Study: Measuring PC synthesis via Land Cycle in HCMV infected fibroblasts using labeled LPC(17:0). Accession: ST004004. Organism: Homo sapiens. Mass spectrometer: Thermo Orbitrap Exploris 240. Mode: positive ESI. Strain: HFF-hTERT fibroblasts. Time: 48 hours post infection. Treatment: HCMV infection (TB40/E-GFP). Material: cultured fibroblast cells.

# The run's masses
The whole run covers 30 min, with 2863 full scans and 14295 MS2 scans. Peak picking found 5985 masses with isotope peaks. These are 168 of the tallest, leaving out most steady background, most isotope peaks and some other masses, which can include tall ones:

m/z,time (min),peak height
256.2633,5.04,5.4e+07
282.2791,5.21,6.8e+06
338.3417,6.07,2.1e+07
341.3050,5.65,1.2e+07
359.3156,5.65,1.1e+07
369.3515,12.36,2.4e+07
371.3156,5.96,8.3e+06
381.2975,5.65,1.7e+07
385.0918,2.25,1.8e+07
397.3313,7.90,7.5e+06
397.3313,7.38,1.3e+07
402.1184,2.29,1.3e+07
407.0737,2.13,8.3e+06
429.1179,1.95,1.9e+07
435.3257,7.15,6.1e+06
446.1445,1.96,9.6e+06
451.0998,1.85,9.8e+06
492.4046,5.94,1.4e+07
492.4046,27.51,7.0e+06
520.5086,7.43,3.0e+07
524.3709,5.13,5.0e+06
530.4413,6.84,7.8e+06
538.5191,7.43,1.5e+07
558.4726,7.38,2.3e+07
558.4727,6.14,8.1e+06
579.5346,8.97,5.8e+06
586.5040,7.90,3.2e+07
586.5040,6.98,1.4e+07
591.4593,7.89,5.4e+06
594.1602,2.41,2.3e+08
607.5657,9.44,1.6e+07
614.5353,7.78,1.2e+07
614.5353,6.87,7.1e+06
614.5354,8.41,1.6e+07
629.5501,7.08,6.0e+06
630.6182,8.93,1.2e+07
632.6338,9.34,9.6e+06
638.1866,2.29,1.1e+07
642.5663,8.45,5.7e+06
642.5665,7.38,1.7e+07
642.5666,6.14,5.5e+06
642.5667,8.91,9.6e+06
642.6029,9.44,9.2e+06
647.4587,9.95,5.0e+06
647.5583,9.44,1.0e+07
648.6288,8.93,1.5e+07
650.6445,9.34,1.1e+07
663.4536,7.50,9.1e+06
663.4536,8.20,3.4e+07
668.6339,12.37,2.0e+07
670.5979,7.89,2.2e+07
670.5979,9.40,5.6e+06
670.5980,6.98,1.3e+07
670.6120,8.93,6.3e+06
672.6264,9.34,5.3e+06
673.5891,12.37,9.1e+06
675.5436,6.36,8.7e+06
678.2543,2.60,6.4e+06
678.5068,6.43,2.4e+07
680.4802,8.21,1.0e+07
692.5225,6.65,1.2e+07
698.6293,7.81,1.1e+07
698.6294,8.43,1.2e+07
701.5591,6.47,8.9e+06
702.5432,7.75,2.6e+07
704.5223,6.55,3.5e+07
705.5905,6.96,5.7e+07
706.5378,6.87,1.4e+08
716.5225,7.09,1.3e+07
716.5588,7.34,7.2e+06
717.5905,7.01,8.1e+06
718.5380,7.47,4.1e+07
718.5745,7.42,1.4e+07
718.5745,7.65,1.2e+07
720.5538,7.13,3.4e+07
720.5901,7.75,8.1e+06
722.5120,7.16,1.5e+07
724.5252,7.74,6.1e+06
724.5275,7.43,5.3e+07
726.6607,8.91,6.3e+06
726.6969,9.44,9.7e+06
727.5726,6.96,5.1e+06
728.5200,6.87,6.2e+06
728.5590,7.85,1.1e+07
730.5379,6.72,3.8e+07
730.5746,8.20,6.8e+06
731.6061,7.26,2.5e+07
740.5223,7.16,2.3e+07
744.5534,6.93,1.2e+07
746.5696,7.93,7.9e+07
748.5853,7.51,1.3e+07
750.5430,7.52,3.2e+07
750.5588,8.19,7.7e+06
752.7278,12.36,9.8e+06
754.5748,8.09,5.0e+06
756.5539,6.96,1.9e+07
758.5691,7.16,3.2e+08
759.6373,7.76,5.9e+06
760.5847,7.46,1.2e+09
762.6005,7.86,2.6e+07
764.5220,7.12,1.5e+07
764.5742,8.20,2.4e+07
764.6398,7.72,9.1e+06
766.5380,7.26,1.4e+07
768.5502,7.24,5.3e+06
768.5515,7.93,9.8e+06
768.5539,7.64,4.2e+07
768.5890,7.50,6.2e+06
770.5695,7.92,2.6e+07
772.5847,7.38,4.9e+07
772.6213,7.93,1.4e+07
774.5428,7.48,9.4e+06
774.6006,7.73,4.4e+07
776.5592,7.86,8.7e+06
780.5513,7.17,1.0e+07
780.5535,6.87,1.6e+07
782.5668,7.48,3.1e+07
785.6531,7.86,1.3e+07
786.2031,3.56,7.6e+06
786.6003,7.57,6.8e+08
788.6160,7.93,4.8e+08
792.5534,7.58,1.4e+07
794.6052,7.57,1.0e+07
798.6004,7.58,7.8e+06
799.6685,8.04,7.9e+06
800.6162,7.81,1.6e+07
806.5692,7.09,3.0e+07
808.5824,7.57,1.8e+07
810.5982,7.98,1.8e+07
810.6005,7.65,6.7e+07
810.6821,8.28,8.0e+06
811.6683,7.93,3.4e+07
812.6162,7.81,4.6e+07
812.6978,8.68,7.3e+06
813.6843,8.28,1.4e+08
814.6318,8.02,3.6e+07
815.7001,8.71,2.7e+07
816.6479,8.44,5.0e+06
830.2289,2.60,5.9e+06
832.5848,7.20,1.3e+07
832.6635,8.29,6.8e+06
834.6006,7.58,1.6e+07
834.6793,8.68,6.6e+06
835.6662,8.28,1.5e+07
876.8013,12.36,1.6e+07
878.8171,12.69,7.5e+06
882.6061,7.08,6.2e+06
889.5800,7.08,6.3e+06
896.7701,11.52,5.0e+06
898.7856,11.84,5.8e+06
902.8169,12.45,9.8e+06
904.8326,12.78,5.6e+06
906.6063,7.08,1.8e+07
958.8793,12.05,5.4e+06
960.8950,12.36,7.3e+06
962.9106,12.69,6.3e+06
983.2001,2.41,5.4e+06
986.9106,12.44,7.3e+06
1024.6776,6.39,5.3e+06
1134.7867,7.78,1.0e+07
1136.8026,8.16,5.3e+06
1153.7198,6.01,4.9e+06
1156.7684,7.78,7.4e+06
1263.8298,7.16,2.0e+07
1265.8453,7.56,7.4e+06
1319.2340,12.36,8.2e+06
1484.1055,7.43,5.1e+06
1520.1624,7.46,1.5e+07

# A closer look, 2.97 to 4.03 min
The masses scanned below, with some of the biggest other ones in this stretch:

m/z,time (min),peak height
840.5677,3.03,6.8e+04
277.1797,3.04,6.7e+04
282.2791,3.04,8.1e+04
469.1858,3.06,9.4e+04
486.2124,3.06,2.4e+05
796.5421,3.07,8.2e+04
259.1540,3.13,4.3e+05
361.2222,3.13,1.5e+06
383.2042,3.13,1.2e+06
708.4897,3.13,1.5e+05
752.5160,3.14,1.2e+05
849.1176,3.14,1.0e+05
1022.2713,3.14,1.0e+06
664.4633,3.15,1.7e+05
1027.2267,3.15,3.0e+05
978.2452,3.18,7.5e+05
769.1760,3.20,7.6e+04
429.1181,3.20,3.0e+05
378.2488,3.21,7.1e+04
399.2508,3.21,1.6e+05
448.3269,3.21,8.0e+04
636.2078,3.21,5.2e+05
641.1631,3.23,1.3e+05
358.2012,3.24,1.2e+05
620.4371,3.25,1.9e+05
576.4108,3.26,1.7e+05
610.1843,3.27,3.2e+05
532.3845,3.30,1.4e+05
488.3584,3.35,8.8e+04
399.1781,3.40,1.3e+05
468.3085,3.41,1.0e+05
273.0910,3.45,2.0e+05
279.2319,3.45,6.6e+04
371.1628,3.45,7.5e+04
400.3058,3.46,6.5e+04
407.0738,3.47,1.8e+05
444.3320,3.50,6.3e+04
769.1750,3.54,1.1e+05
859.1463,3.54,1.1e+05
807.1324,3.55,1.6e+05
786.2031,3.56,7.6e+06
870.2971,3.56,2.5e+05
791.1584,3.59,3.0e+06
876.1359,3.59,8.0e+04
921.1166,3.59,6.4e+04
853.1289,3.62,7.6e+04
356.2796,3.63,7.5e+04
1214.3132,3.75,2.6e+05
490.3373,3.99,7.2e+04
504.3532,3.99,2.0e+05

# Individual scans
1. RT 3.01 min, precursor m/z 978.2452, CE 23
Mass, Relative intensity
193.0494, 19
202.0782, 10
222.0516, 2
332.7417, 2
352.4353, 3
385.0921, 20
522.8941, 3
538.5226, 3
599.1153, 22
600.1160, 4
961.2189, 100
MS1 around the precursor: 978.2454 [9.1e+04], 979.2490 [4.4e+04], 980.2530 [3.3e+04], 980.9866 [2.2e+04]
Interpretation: [M+NH4]+ of C50H40O20, probably O=C1OCCOC(=O)c2ccc(cc2)C(=O)OCCOC(=O)c2ccc(cc2)C(=O)OCCOC(=O)c2ccc(cc2)C(=O)OCCOC(=O)c2ccc(cc2)C(=O)OCCOC(=O)c2ccc1cc2. Estimated probability 0.78.
Possible structures for C50H40O20 [M+NH4]+ (probability):
O=C1OCCOC(=O)c2ccc(cc2)C(=O)OCCOC(=O)c2ccc(cc2)C(=O)OCCOC(=O)c2ccc(cc2)C(=O)OCCOC(=O)c2ccc(cc2)C(=O)OCCOC(=O)c2ccc1cc2 (0.78)
none of these (0.22)
Fragment ions:
961.2189 = C50H41O20+
385.0921 = C20H17O8+
193.0494 = C10H9O4+

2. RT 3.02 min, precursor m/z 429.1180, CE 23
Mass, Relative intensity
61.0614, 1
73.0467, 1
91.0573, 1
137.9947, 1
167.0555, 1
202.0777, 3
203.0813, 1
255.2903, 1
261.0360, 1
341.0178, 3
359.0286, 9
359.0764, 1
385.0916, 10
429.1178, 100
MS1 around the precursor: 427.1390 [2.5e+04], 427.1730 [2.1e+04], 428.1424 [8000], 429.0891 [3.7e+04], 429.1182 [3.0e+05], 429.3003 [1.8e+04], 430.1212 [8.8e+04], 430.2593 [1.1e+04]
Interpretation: Reads as siloxane background ion. Estimated probability 0.95.

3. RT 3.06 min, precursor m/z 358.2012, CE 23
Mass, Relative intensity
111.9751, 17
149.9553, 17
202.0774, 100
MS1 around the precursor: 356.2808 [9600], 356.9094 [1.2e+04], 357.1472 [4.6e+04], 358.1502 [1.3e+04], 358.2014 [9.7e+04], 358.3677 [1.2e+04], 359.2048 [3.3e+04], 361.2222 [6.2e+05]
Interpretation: Ion formula probably C21H28NO4+. A better scan would help confirm this. Some main peaks are unassigned, so the spectrum may be mixed.

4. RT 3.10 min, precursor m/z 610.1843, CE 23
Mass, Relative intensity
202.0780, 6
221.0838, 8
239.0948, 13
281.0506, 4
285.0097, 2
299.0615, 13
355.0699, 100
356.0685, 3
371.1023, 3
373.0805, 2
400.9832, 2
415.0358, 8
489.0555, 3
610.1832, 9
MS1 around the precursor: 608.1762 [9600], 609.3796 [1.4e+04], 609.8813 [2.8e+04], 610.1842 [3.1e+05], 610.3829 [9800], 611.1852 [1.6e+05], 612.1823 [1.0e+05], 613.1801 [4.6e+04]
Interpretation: Reads as siloxane background ion. Estimated probability 0.95.

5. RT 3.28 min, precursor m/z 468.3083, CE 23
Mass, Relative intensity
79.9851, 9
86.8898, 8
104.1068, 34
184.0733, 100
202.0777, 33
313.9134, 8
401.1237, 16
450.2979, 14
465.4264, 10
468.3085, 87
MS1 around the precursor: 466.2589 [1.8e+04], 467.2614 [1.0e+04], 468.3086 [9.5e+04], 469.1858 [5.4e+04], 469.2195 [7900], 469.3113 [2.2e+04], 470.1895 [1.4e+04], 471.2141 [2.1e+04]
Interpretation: [M+H]+ of LPC 14:0, C22H46NO7P (rule-based lipid annotation). The spectrum gives chain length, not branching or attachment site.
Fragment ions:
468.3085 = precursor
450.2979 = C22H45NO6P+
184.0733 = C5H15NO4P+
104.1068 = C5H14NO+

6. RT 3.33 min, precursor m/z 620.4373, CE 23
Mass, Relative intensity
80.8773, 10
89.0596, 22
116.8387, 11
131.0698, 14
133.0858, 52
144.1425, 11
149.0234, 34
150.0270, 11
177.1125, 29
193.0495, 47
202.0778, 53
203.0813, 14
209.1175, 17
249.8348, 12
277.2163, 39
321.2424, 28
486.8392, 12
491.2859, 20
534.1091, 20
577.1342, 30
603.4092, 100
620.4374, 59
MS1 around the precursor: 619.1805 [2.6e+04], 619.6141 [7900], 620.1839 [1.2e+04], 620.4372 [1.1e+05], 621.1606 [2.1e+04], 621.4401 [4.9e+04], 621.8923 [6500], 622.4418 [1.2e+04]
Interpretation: Likely formula C32H58O10 ([M+NH4]+, ion C32H62NO10+). Estimated probability 0.95. Likely class: Benzene and substituted derivatives.
Possible structures for C32H58O10 [M+NH4]+ (probability):
Igepal CA, CC(C)(C)CC(C)(C)c1ccc(OCCOCCOCCOCCOCCOCCOCCOCCOCCO)cc1 (0.49)
CCCCCCCCc1ccc(OCCOCCOCCOCCOCCOCCOCCOCCOCCO)cc1 (0.13)
none of these (0.38)
Fragment ions:
620.4374 = precursor
603.4092 = C32H59O10+
491.2859 = C24H43O10+
321.2424 = C20H33O3+
277.2163 = C18H29O2+
209.1175 = C12H17O3+
202.0778 = C16H10+•
193.0495 = C10H9O4+
177.1125 = C8H17O4+
149.0234 = C8H5O3+
133.0858 = C6H13O3+
131.0698 = C6H11O3+
89.0596 = C4H9O2+

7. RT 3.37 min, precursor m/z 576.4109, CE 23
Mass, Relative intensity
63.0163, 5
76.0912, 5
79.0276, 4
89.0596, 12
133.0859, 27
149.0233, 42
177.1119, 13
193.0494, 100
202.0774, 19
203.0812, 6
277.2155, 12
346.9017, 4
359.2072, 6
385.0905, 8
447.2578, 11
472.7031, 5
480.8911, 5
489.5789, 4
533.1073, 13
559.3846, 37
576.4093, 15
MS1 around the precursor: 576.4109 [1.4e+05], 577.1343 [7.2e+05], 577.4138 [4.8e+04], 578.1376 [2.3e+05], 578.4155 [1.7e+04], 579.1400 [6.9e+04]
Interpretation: Likely formula C30H54O9 ([M+NH4]+, ion C30H58NO9+). Estimated probability 0.97. Likely class: Benzene and substituted derivatives.
Possible structures for C30H54O9 [M+NH4]+ (probability):
Anapoe-X-114, CC(C)(C)CC(C)(C)c1ccc(OCCOCCOCCOCCOCCOCCOCCOCCO)cc1 (0.48)
CCCCCCCCc1ccc(OCCOCCOCCOCCOCCOCCOCCOCCO)cc1 (0.04)
none of these (0.48)
Fragment ions:
576.4093 = precursor
559.3846 = C30H55O9+
447.2578 = C22H39O9+
359.2072 = C18H31O7+
277.2155 = C18H29O2+
202.0774 = C16H10+•
193.0494 = C10H9O4+
177.1119 = C8H17O4+
149.0233 = C8H5O3+
133.0859 = C6H13O3+
89.0596 = C4H9O2+

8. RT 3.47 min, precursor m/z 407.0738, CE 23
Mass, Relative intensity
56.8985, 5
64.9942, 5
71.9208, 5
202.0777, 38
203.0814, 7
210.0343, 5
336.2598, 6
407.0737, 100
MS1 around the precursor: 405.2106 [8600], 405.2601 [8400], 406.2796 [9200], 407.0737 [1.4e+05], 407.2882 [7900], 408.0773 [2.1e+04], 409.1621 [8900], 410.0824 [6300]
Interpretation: [M+Na]+ of C20H16O8; best candidate, uncertain: O=C1OCCOC(=O)c2ccc(cc2)C(=O)OCCOC(=O)c2ccc1cc2. Another ion of the same compound would help confirm this. Estimated probability 0.57.
Fragment ions:
407.0737 = precursor
202.0777 = C16H10+•

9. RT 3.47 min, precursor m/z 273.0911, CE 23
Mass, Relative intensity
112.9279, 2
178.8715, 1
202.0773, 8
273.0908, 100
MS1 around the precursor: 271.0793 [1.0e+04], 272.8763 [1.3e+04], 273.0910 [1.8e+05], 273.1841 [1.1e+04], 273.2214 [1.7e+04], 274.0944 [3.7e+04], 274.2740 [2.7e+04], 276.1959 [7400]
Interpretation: Ion formula probably C19H13O2+. Estimated probability 0.88.
Fragment ions:
273.0908 = precursor
202.0773 = C16H10+•

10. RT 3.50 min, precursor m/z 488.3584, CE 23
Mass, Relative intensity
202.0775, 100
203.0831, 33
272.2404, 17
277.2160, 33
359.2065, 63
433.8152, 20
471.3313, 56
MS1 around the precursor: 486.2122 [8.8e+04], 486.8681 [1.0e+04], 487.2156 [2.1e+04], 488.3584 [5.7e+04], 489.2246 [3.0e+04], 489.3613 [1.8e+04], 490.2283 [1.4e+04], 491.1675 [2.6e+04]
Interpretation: Ion formula probably C26H50NO7+. A better scan would help confirm this.

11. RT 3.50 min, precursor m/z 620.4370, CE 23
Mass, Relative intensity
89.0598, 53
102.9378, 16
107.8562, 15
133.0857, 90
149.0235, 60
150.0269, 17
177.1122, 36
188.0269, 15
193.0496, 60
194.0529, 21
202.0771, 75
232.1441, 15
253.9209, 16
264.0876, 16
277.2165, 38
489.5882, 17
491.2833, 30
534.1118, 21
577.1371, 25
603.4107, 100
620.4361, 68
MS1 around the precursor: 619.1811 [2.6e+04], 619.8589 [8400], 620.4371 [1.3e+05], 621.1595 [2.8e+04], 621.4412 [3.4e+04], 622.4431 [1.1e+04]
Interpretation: Likely formula C32H58O10 ([M+NH4]+, ion C32H62NO10+). Estimated probability 0.95. Likely class: Benzene and substituted derivatives.
Possible structures for C32H58O10 [M+NH4]+ (probability):
Igepal CA, CC(C)(C)CC(C)(C)c1ccc(OCCOCCOCCOCCOCCOCCOCCOCCOCCO)cc1 (0.49)
CCCCCCCCc1ccc(OCCOCCOCCOCCOCCOCCOCCOCCOCCO)cc1 (0.13)
none of these (0.38)
Fragment ions:
620.4361 = precursor
603.4107 = C32H59O10+
277.2165 = C18H29O2+
202.0771 = C16H10+•
193.0496 = C10H9O4+
177.1122 = C8H17O4+
149.0235 = C8H5O3+
133.0857 = C6H13O3+
89.0598 = C4H9O2+

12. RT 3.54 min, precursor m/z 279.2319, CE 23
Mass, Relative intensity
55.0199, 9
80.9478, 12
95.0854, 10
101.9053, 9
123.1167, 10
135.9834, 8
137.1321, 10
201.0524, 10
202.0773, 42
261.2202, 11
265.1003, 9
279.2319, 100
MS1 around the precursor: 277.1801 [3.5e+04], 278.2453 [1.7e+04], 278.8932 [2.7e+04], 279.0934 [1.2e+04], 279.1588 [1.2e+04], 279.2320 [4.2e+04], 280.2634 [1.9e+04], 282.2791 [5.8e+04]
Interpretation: Ion formula probably C18H31O2+. The spectrum may be mixed.

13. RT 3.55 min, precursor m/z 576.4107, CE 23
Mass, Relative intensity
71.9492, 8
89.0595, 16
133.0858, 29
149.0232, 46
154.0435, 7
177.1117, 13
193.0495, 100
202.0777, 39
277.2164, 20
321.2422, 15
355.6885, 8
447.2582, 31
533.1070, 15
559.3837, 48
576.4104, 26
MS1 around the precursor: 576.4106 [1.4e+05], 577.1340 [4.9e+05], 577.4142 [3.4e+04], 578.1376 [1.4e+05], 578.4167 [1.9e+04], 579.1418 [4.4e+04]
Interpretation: Likely formula C30H54O9 ([M+NH4]+, ion C30H58NO9+). Estimated probability 0.97.
Possible structures for C30H54O9 [M+NH4]+ (probability):
Anapoe-X-114, CC(C)(C)CC(C)(C)c1ccc(OCCOCCOCCOCCOCCOCCOCCOCCO)cc1 (0.48)
CCCCCCCCc1ccc(OCCOCCOCCOCCOCCOCCOCCOCCO)cc1 (0.04)
none of these (0.48)
Fragment ions:
576.4104 = precursor
559.3837 = C30H55O9+
447.2582 = C22H39O9+
277.2164 = C18H29O2+
202.0777 = C16H10+•
193.0495 = C10H9O4+
177.1117 = C8H17O4+
149.0232 = C8H5O3+
133.0858 = C6H13O3+
89.0595 = C4H9O2+

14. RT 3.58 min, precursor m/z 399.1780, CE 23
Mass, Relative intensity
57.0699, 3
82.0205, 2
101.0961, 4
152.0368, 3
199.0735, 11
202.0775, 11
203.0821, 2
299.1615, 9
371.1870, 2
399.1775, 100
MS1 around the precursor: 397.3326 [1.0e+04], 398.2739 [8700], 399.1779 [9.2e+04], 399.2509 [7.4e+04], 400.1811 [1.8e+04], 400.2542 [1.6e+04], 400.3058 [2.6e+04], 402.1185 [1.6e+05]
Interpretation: Ion formula probably C21H28NaO6+. A better scan would help confirm this. Estimated probability 0.70.
Fragment ions:
399.1775 = precursor
299.1615 = C17H24NaO3+
202.0775 = C16H10+•
199.0735 = C11H12NaO2+
101.0961 = C6H13O+
57.0699 = C4H9+

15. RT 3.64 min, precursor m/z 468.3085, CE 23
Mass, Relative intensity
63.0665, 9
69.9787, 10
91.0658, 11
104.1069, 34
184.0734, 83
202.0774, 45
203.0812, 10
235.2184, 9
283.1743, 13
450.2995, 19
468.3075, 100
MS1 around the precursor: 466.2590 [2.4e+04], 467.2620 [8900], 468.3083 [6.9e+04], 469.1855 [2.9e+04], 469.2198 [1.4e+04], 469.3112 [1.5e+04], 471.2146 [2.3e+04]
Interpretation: LPC 14:0, C22H46NO7P, [M+H]+; lysophosphatidylcholine by its class-specific fragments.
Fragment ions:
468.3075 = precursor
184.0734 = C5H15NO4P+
104.1069 = C5H14NO+

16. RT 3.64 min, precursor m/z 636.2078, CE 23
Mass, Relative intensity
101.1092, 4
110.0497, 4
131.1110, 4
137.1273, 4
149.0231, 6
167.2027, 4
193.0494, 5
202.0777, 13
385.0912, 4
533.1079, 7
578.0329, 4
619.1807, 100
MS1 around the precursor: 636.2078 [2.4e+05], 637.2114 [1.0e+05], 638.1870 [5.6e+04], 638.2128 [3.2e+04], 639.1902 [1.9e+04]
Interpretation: Ion formula probably C33H34NO12+. Estimated probability 0.66.
Fragment ions:
619.1807 = C33H31O12+
533.1079 = C28H21O11+
385.0912 = C20H17O8+
202.0777 = C16H10+•
193.0494 = C10H9O4+
149.0231 = C8H5O3+

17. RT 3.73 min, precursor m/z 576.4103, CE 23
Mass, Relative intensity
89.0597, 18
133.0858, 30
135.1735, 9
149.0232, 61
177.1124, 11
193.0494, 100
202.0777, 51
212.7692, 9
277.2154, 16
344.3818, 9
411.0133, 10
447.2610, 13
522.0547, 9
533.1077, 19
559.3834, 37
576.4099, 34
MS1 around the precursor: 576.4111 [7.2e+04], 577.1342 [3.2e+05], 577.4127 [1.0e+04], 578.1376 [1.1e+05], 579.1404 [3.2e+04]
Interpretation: Likely formula C30H54O9 ([M+NH4]+, ion C30H58NO9+). Estimated probability 0.96. Likely class: Benzene and substituted derivatives.
Possible structures for C30H54O9 [M+NH4]+ (probability):
Anapoe-X-114, CC(C)(C)CC(C)(C)c1ccc(OCCOCCOCCOCCOCCOCCOCCOCCO)cc1 (0.48)
CCCCCCCCc1ccc(OCCOCCOCCOCCOCCOCCOCCOCCO)cc1 (0.04)
none of these (0.48)
Fragment ions:
576.4099 = precursor
559.3834 = C30H55O9+
277.2154 = C18H29O2+
202.0777 = C16H10+•
193.0494 = C10H9O4+
177.1124 = C8H17O4+
149.0232 = C8H5O3+
133.0858 = C6H13O3+
89.0597 = C4H9O2+

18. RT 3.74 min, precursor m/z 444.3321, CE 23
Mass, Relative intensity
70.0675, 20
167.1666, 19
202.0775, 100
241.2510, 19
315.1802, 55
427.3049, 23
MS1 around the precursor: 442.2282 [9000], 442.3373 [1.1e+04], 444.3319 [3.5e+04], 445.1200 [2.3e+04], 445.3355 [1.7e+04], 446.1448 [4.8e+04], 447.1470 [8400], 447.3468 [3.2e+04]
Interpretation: Ion formula probably C24H46NO6+. A better scan would help confirm this.

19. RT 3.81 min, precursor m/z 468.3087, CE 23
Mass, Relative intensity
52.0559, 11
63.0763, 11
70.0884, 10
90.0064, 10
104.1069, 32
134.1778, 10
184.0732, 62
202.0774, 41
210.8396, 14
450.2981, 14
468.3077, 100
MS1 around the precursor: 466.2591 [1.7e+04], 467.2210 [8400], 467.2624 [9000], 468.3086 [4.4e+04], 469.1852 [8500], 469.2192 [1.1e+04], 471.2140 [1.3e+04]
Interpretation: [M+H]+ of LPC 14:0, C22H46NO7P (rule-based lipid annotation).
Fragment ions:
468.3077 = precursor
450.2981 = C22H45NO6P+
184.0732 = C5H15NO4P+
104.1069 = C5H14NO+

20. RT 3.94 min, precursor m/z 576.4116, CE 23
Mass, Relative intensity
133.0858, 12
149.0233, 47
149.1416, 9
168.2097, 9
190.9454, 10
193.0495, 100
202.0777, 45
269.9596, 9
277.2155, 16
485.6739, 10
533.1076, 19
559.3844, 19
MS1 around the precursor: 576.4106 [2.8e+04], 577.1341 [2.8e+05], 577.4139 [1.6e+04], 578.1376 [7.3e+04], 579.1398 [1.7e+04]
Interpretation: Likely formula C30H54O9 ([M+NH4]+, ion C30H58NO9+). Estimated probability 0.94.
Possible structures for C30H54O9 [M+NH4]+ (probability):
Anapoe-X-114, CC(C)(C)CC(C)(C)c1ccc(OCCOCCOCCOCCOCCOCCOCCOCCO)cc1 (0.48)
CCCCCCCCc1ccc(OCCOCCOCCOCCOCCOCCOCCOCCO)cc1 (0.04)
none of these (0.48)
Fragment ions:
559.3844 = C30H55O9+
277.2155 = C18H29O2+
202.0777 = C16H10+•
193.0495 = C10H9O4+
149.0233 = C8H5O3+
133.0858 = C6H13O3+

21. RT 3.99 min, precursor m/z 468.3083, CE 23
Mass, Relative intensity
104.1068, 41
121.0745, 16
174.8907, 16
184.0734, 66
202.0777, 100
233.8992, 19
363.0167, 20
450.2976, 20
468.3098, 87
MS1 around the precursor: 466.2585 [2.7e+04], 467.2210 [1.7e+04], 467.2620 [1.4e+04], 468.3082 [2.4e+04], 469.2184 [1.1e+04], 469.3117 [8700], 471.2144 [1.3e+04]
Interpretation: Lipid: LPC 14:0 (C22H46NO7P, [M+H]+). The spectrum gives chain length, not branching or attachment site.
Fragment ions:
468.3098 = precursor
450.2976 = C22H45NO6P+
184.0734 = C5H15NO4P+
104.1068 = C5H14NO+

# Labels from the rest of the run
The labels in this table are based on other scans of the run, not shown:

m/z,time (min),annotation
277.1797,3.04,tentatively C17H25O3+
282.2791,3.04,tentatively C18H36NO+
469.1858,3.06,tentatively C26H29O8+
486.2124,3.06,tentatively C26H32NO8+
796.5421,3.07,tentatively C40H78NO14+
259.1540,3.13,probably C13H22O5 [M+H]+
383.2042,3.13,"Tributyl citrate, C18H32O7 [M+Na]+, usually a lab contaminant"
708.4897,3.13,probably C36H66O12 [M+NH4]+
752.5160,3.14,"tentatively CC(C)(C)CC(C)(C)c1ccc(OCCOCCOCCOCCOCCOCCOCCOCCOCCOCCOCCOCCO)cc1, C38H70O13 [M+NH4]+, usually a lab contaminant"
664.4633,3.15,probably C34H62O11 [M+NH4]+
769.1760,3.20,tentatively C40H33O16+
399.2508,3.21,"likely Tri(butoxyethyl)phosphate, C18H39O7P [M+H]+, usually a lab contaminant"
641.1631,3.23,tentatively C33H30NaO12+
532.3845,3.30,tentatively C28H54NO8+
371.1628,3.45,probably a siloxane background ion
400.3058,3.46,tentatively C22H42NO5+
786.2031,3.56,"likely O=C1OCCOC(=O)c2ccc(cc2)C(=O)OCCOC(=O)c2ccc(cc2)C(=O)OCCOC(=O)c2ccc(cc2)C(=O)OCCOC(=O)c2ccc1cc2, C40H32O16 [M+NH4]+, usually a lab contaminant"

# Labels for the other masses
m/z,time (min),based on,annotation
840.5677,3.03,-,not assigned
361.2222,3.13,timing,"probably [M+H]+ of the molecule that gives 383.2042 (Tributyl citrate), usually a lab contaminant"
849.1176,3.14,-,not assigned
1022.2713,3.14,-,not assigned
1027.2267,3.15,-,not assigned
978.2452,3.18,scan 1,"likely O=C1OCCOC(=O)c2ccc(cc2)C(=O)OCCOC(=O)c2ccc(cc2)C(=O)OCCOC(=O)c2ccc(cc2)C(=O)OCCOC(=O)c2ccc(cc2)C(=O)OCCOC(=O)c2ccc1cc2, C50H40O20 [M+NH4]+, usually a lab contaminant"
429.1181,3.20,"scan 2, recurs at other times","probably a siloxane background ion (perhaps background, or a peak's tail)"
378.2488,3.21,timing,"probably [M+NH4]+ of the molecule that gives 383.2042 (Tributyl citrate), usually a lab contaminant"
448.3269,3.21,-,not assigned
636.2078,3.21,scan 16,tentatively C33H34NO12+
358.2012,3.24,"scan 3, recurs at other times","tentatively C21H28NO4+ (the spectrum may be mixed) (perhaps background, or a peak's tail)"
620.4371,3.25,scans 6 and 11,probably C32H58O10 [M+NH4]+
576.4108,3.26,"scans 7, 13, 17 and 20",probably C30H54O9 [M+NH4]+
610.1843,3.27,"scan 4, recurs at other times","probably a siloxane background ion (perhaps background, or a peak's tail)"
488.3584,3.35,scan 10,tentatively C26H50NO7+
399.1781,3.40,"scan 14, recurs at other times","tentatively C21H28NaO6+ (perhaps background, or a peak's tail)"
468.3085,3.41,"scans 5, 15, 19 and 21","LPC 14:0, C22H46NO7P [M+H]+"
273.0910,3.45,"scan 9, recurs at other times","tentatively C19H13O2+ (perhaps background, or a peak's tail)"
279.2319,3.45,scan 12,tentatively C18H31O2+ (the spectrum may be mixed)
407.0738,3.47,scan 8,"tentatively O=C1OCCOC(=O)c2ccc(cc2)C(=O)OCCOC(=O)c2ccc1cc2, C20H16O8 [M+Na]+, usually a lab contaminant"
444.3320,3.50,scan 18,tentatively C24H46NO6+
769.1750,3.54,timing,"probably [M+H]+ of the molecule that gives 786.2031 (C40H32O16), usually a lab contaminant"
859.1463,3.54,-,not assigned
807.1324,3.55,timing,"probably [M+K]+ of the molecule that gives 786.2031 (C40H32O16), usually a lab contaminant"
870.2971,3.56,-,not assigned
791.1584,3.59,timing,"probably [M+Na]+ of the molecule that gives 786.2031 (C40H32O16), usually a lab contaminant"
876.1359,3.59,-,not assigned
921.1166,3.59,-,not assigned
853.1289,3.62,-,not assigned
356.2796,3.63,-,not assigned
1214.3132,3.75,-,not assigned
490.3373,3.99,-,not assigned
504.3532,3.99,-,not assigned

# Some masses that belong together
- At 3.13 min, 3 masses probably come from one molecule, Tributyl citrate (C18H32O7), usually a lab contaminant: 383.2042 [M+Na]+, 361.2222 [M+H]+ and 378.2488 [M+NH4]+.
- At 3.56 min, 4 masses probably come from one molecule, likely O=C1OCCOC(=O)c2ccc(cc2)C(=O)OCCOC(=O)c2ccc(cc2)C(=O)OCCOC(=O)c2ccc(cc2)C(=O)OCCOC(=O)c2ccc1cc2 (C40H32O16), usually a lab contaminant: 786.2031 [M+NH4]+, 769.1750 [M+H]+, 791.1584 [M+Na]+ and 807.1324 [M+K]+.